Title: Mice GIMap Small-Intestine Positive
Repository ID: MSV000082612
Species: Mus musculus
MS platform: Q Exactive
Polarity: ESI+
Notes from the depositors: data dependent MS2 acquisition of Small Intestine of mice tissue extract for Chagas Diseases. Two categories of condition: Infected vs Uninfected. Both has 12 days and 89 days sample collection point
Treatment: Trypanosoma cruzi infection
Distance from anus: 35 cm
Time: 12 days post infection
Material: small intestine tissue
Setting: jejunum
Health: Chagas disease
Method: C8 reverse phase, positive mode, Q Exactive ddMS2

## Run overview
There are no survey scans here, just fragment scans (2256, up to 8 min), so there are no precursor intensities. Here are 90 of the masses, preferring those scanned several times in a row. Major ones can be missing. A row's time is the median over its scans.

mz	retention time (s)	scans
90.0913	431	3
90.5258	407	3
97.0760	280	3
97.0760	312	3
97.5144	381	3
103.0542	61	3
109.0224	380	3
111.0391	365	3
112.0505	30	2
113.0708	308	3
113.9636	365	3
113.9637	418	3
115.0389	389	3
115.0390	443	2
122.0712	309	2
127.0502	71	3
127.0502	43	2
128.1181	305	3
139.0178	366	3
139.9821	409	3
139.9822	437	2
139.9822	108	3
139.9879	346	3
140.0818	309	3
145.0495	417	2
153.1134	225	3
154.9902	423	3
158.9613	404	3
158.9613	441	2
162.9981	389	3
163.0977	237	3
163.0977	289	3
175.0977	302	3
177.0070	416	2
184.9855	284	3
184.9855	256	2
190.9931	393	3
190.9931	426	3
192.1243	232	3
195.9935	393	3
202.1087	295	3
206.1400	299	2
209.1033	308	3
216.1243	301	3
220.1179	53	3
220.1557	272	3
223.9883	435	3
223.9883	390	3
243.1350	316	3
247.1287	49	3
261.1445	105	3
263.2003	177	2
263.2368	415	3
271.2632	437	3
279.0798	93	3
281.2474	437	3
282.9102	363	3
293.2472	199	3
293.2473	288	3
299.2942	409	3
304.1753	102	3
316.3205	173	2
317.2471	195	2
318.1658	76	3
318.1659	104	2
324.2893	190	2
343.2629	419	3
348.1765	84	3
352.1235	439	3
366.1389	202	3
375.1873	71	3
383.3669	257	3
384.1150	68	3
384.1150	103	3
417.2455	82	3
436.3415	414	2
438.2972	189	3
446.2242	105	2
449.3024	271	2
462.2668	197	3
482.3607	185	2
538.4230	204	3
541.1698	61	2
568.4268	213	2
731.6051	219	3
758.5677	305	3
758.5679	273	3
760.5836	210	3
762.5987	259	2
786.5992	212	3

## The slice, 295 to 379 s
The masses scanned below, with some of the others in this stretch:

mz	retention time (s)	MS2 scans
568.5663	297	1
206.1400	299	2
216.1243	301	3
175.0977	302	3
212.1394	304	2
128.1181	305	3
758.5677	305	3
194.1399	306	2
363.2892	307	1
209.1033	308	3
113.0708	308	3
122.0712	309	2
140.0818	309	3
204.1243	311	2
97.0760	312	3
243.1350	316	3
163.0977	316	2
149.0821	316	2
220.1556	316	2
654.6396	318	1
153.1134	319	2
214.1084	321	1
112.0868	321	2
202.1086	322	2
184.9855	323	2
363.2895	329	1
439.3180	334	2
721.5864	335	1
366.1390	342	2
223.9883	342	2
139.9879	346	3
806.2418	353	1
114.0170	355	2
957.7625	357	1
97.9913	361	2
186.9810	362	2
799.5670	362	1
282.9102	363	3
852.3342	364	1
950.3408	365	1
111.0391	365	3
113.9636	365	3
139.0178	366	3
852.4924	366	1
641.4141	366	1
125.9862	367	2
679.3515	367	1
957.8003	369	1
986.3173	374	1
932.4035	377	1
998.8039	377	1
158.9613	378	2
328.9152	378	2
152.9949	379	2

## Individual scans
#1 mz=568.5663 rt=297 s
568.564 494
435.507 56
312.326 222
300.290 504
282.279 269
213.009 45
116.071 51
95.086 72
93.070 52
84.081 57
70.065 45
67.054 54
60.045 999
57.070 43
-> Best ion formula, uncertain: C36H74NO3+. Confidence 0.67.
Assigned peaks: 57.070 C4H9+; 60.045 C2H6NO+; 67.054 C5H7+; 70.065 C4H8N+; 84.081 C5H10N+; 93.070 C7H9+; 95.086 C7H11+; 116.071 C5H10NO2+; 282.279 C18H36NO+; 300.290 C18H38NO2+; 312.326 C20H42NO+; 568.564 precursor

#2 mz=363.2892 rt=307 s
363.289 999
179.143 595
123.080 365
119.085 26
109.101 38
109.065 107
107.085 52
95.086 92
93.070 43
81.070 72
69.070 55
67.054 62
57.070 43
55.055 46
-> Tentatively methyl 11-(3,4-dimethyl-5-pentylfuran-2-yl)undec-10-enoate, CCCCCc1oc(C=CCCCCCCCCC(=O)OC)c(C)c1C or a related isomer (C23H38O3, [M+H]+). Confidence 0.57. Likely class: Fatty Acyls.
Assigned peaks: 55.055 C4H7+; 57.070 C4H9+; 67.054 C5H7+; 69.070 C5H9+; 81.070 C6H9+; 93.070 C7H9+; 95.086 C7H11+; 107.085 C8H11+; 109.065 C7H9O+; 109.101 C8H13+; 119.085 C9H11+; 123.080 C8H11O+; 179.143 C12H19O+; 363.289 precursor

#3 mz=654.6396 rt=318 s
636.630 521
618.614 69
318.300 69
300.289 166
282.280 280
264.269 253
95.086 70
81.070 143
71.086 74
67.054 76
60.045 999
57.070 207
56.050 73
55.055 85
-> C41H84NO4+; most likely C41H83NO4 as [M+H]+. No structure assigned. Confidence 0.95. Likely class: Sphingolipids.
Assigned peaks: 55.055 C4H7+; 56.050 C3H6N+; 57.070 C4H9+; 60.045 C2H6NO+; 67.054 C5H7+; 71.086 C5H11+; 81.070 C6H9+; 95.086 C7H11+; 264.269 C18H34N+; 282.280 C18H36NO+; 300.289 C18H38NO2+; 318.300 C18H40NO3+; 636.630 C41H82NO3+ (H2O lost)

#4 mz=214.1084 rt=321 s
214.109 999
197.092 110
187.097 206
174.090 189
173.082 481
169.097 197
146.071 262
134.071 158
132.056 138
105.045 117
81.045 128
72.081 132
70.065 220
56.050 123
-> Best ion formula, uncertain: C11H12N5+. Confidence 0.71.
Assigned peaks: 56.050 C3H6N+; 70.065 C4H8N+; 81.045 C4H5N2+; 105.045 C6H5N2+; 132.056 C7H6N3+ (C4H6N2 lost); 134.071 C7H8N3+ (C4H4N2 lost); 146.071 C8H8N3+ (C3H4N2 lost); 173.082 C9H9N4+ (C2H3N lost); 174.090 C9H10N4+•; 187.097 C10H11N4+ (HCN lost); 214.109 precursor

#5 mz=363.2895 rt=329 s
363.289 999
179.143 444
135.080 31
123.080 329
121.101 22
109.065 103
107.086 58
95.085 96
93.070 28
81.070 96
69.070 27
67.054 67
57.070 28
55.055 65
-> Tentatively methyl 11-(3,4-dimethyl-5-pentylfuran-2-yl)undec-10-enoate, CCCCCc1oc(C=CCCCCCCCCC(=O)OC)c(C)c1C or a related isomer (C23H38O3, [M+H]+). Confidence 0.57. Likely class: Fatty Acyls.
Assigned peaks: 55.055 C4H7+; 57.070 C4H9+; 67.054 C5H7+; 69.070 C5H9+; 81.070 C6H9+; 93.070 C7H9+; 95.085 C7H11+; 107.086 C8H11+; 109.065 C7H9O+; 121.101 C9H13+; 123.080 C8H11O+; 135.080 C9H11O+; 179.143 C12H19O+; 363.289 precursor

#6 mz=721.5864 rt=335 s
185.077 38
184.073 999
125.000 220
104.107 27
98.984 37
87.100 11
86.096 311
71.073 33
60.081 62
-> Low-mass fragments fit 86.096 C5H12N+, 60.081 C3H10N+. Tentative formulas, best first: C39H82N2O7P+ 0.33.

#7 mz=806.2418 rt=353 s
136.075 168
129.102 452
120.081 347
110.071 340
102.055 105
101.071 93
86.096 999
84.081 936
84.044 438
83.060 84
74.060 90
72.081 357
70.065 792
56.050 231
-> Low-mass fragments fit 136.075 C8H10NO+, 129.102 C6H13N2O+, 120.081 C8H10N+, 110.071 C5H8N3+, 102.055 C4H8NO2+, 101.071 C4H9N2O+, 86.096 C5H12N+, 84.081 C5H10N+, 84.044 C4H6NO+, 83.060 C4H7N2+, 74.060 C3H8NO+, 72.081 C4H10N+, 70.065 C4H8N+, 56.050 C3H6N+. Commonly read as 136.075 (tyrosine immonium), 120.081 (phenylalanine immonium), 110.071 (histidine immonium), though other structures fit.

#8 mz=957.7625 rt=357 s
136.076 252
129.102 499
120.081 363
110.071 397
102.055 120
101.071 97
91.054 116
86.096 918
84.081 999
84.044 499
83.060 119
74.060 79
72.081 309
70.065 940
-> Low-mass fragments fit 136.076 C8H10NO+, 129.102 C6H13N2O+, 120.081 C8H10N+, 110.071 C5H8N3+, 102.055 C4H8NO2+, 101.071 C4H9N2O+, 91.054 C7H7+, 86.096 C5H12N+, 84.081 C5H10N+, 84.044 C4H6NO+, 83.060 C4H7N2+, 74.060 C3H8NO+, 72.081 C4H10N+, 70.065 C4H8N+. Commonly read as 136.076 (tyrosine immonium), 120.081 (phenylalanine immonium), 110.071 (histidine immonium), though other structures fit.

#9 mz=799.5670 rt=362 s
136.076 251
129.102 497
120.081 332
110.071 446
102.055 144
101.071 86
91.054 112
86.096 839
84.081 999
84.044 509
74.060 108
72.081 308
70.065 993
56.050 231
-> Low-mass fragments fit 136.076 C8H10NO+, 129.102 C6H13N2O+, 120.081 C8H10N+, 110.071 C5H8N3+, 102.055 C4H8NO2+, 101.071 C4H9N2O+, 91.054 C7H7+, 86.096 C5H12N+, 84.081 C5H10N+, 84.044 C4H6NO+, 74.060 C3H8NO+, 72.081 C4H10N+, 70.065 C4H8N+, 56.050 C3H6N+. Commonly read as 136.076 (tyrosine immonium), 120.081 (phenylalanine immonium), 110.071 (histidine immonium), though other structures fit.

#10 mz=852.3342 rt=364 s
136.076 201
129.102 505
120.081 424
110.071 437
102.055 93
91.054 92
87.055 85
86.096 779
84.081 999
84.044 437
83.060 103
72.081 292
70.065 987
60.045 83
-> Low-mass fragments fit 136.076 C8H10NO+, 129.102 C6H13N2O+, 120.081 C8H10N+, 110.071 C5H8N3+, 102.055 C4H8NO2+, 91.054 C7H7+, 87.055 C3H7N2O+, 86.096 C5H12N+, 84.081 C5H10N+, 84.044 C4H6NO+, 83.060 C4H7N2+, 72.081 C4H10N+, 70.065 C4H8N+, 60.045 C2H6NO+. Commonly read as 136.076 (tyrosine immonium), 120.081 (phenylalanine immonium), 110.071 (histidine immonium), though other structures fit.

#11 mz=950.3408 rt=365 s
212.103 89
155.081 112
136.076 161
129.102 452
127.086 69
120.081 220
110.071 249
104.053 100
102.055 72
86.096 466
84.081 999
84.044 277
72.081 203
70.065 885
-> Low-mass fragments fit 155.081 C7H11N2O2+, 136.076 C8H10NO+, 129.102 C6H13N2O+, 127.086 C6H11N2O+, 120.081 C8H10N+, 110.071 C5H8N3+, 102.055 C4H8NO2+, 86.096 C5H12N+, 84.081 C5H10N+, 84.044 C4H6NO+, 72.081 C4H10N+, 70.065 C4H8N+. Commonly read as 136.076 (tyrosine immonium), 120.081 (phenylalanine immonium), 110.071 (histidine immonium), though other structures fit.

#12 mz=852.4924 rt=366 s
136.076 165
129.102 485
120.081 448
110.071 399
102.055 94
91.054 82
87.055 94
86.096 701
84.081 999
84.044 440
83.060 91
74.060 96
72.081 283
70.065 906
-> Low-mass fragments fit 136.076 C8H10NO+, 129.102 C6H13N2O+, 120.081 C8H10N+, 110.071 C5H8N3+, 102.055 C4H8NO2+, 91.054 C7H7+, 87.055 C3H7N2O+, 86.096 C5H12N+, 84.081 C5H10N+, 84.044 C4H6NO+, 83.060 C4H7N2+, 74.060 C3H8NO+, 72.081 C4H10N+, 70.065 C4H8N+. Commonly read as 136.076 (tyrosine immonium), 120.081 (phenylalanine immonium), 110.071 (histidine immonium), though other structures fit.

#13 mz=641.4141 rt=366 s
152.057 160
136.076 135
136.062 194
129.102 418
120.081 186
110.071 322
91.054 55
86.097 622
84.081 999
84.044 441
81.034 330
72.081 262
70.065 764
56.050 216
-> Low-mass fragments fit 136.076 C8H10NO+, 136.062 C5H6N5+, 129.102 C6H13N2O+, 120.081 C8H10N+, 110.071 C5H8N3+, 91.054 C7H7+, 86.097 C5H12N+, 84.081 C5H10N+, 84.044 C4H6NO+, 81.034 C5H5O+, 72.081 C4H10N+, 70.065 C4H8N+, 56.050 C3H6N+. Commonly read as 136.062 (protonated adenine), 120.081 (phenylalanine immonium), 110.071 (histidine immonium), though other structures fit.

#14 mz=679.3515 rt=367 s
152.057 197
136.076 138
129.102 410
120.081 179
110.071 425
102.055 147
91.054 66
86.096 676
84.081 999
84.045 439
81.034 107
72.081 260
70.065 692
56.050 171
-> Formula only (level 4): C38H43FN8O3, [M+H]+.
Assigned peaks: 56.050 C3H6N+; 70.065 C4H8N+; 72.081 C4H10N+; 84.045 C4H6NO+; 84.081 C5H10N+; 86.096 C5H12N+; 91.054 C7H7+; 102.055 C4H8NO2+; 110.071 C5H8N3+; 120.081 C8H10N+; 129.102 C6H13N2O+; 136.076 C8H10NO+; 152.057 C5H6N5O+

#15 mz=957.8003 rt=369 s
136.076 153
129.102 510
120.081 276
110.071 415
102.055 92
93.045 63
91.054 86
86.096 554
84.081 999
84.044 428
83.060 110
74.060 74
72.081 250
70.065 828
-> Low-mass fragments fit 136.076 C8H10NO+, 129.102 C6H13N2O+, 120.081 C8H10N+, 110.071 C5H8N3+, 102.055 C4H8NO2+, 93.045 C5H5N2+, 91.054 C7H7+, 86.096 C5H12N+, 84.081 C5H10N+, 84.044 C4H6NO+, 83.060 C4H7N2+, 74.060 C3H8NO+, 72.081 C4H10N+, 70.065 C4H8N+. Commonly read as 136.076 (tyrosine immonium), 120.081 (phenylalanine immonium), 110.071 (histidine immonium), though other structures fit.

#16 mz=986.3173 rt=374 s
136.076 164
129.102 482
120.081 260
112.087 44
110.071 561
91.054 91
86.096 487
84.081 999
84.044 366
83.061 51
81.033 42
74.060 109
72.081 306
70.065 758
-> Low-mass fragments fit 136.076 C8H10NO+, 129.102 C6H13N2O+, 120.081 C8H10N+, 110.071 C5H8N3+, 91.054 C7H7+, 86.096 C5H12N+, 84.081 C5H10N+, 84.044 C4H6NO+, 83.061 C4H7N2+, 74.060 C3H8NO+, 72.081 C4H10N+, 70.065 C4H8N+. Commonly read as 136.076 (tyrosine immonium), 120.081 (phenylalanine immonium), 110.071 (histidine immonium), though other structures fit.

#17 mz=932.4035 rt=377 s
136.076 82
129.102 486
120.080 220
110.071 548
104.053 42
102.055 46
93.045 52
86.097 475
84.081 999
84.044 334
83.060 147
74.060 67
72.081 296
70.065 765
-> Low-mass fragments fit 136.076 C8H10NO+, 129.102 C6H13N2O+, 120.080 C8H10N+, 110.071 C5H8N3+, 93.045 C5H5N2+, 86.097 C5H12N+, 84.081 C5H10N+, 84.044 C4H6NO+, 83.060 C4H7N2+, 74.060 C3H8NO+, 72.081 C4H10N+, 70.065 C4H8N+. Commonly read as 120.080 (phenylalanine immonium), 110.071 (histidine immonium), 86.097 (leucine or isoleucine immonium), though other structures fit.

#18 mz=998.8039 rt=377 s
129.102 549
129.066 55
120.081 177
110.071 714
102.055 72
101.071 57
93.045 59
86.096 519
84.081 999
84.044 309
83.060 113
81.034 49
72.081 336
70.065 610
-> Low-mass fragments fit 129.102 C6H13N2O+, 129.066 C5H9N2O2+, 120.081 C8H10N+, 110.071 C5H8N3+, 102.055 C4H8NO2+, 101.071 C4H9N2O+, 93.045 C5H5N2+, 86.096 C5H12N+, 84.081 C5H10N+, 84.044 C4H6NO+, 83.060 C4H7N2+, 72.081 C4H10N+, 70.065 C4H8N+. Commonly read as 120.081 (phenylalanine immonium), 110.071 (histidine immonium), 86.096 (leucine or isoleucine immonium), though other structures fit.

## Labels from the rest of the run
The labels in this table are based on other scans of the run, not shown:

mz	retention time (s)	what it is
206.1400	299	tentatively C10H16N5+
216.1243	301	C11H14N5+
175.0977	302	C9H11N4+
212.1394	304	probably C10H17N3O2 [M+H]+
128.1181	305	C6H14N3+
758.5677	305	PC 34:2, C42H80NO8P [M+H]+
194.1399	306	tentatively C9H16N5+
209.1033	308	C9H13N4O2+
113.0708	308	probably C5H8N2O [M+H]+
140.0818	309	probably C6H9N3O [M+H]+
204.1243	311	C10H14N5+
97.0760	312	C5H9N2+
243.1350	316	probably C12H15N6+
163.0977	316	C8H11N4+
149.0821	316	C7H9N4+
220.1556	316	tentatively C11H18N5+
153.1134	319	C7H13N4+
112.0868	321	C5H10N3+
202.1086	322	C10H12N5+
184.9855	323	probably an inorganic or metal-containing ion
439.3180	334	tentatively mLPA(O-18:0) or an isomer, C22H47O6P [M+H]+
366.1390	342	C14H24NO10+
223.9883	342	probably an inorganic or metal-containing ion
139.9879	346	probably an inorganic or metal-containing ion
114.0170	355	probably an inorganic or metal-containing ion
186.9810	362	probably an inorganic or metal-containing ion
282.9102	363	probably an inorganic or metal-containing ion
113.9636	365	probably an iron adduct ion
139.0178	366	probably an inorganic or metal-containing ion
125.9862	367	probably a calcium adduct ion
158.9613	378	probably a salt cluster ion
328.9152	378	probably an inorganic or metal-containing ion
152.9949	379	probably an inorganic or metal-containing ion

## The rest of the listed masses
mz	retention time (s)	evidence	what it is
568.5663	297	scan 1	tentatively C36H74NO3+
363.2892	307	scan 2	tentatively methyl 11-(3,4-dimethyl-5-pentylfuran-2-yl)undec-10-enoate or an isomer, C23H38O3 [M+H]+
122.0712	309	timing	probably [M+H-H2O]+ of the molecule that gives 140.0818 (C6H9N3O)
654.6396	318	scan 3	probably C41H83NO4 [M+H]+
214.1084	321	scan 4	tentatively C11H12N5+
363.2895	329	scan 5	tentatively methyl 11-(3,4-dimethyl-5-pentylfuran-2-yl)undec-10-enoate or an isomer, C23H38O3 [M+H]+
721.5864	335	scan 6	no label
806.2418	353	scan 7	no label
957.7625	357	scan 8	no label
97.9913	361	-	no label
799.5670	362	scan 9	no label
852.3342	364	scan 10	no label
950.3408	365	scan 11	no label
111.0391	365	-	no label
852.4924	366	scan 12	no label
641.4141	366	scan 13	no label
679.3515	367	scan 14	probably C38H43FN8O3 [M+H]+
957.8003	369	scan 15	no label
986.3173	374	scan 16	no label
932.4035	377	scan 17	no label
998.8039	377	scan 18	no label

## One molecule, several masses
- At 309 s, 2 masses probably come from one molecule, C6H9N3O: 140.0818 [M+H]+ and 122.0712 [M+H-H2O]+.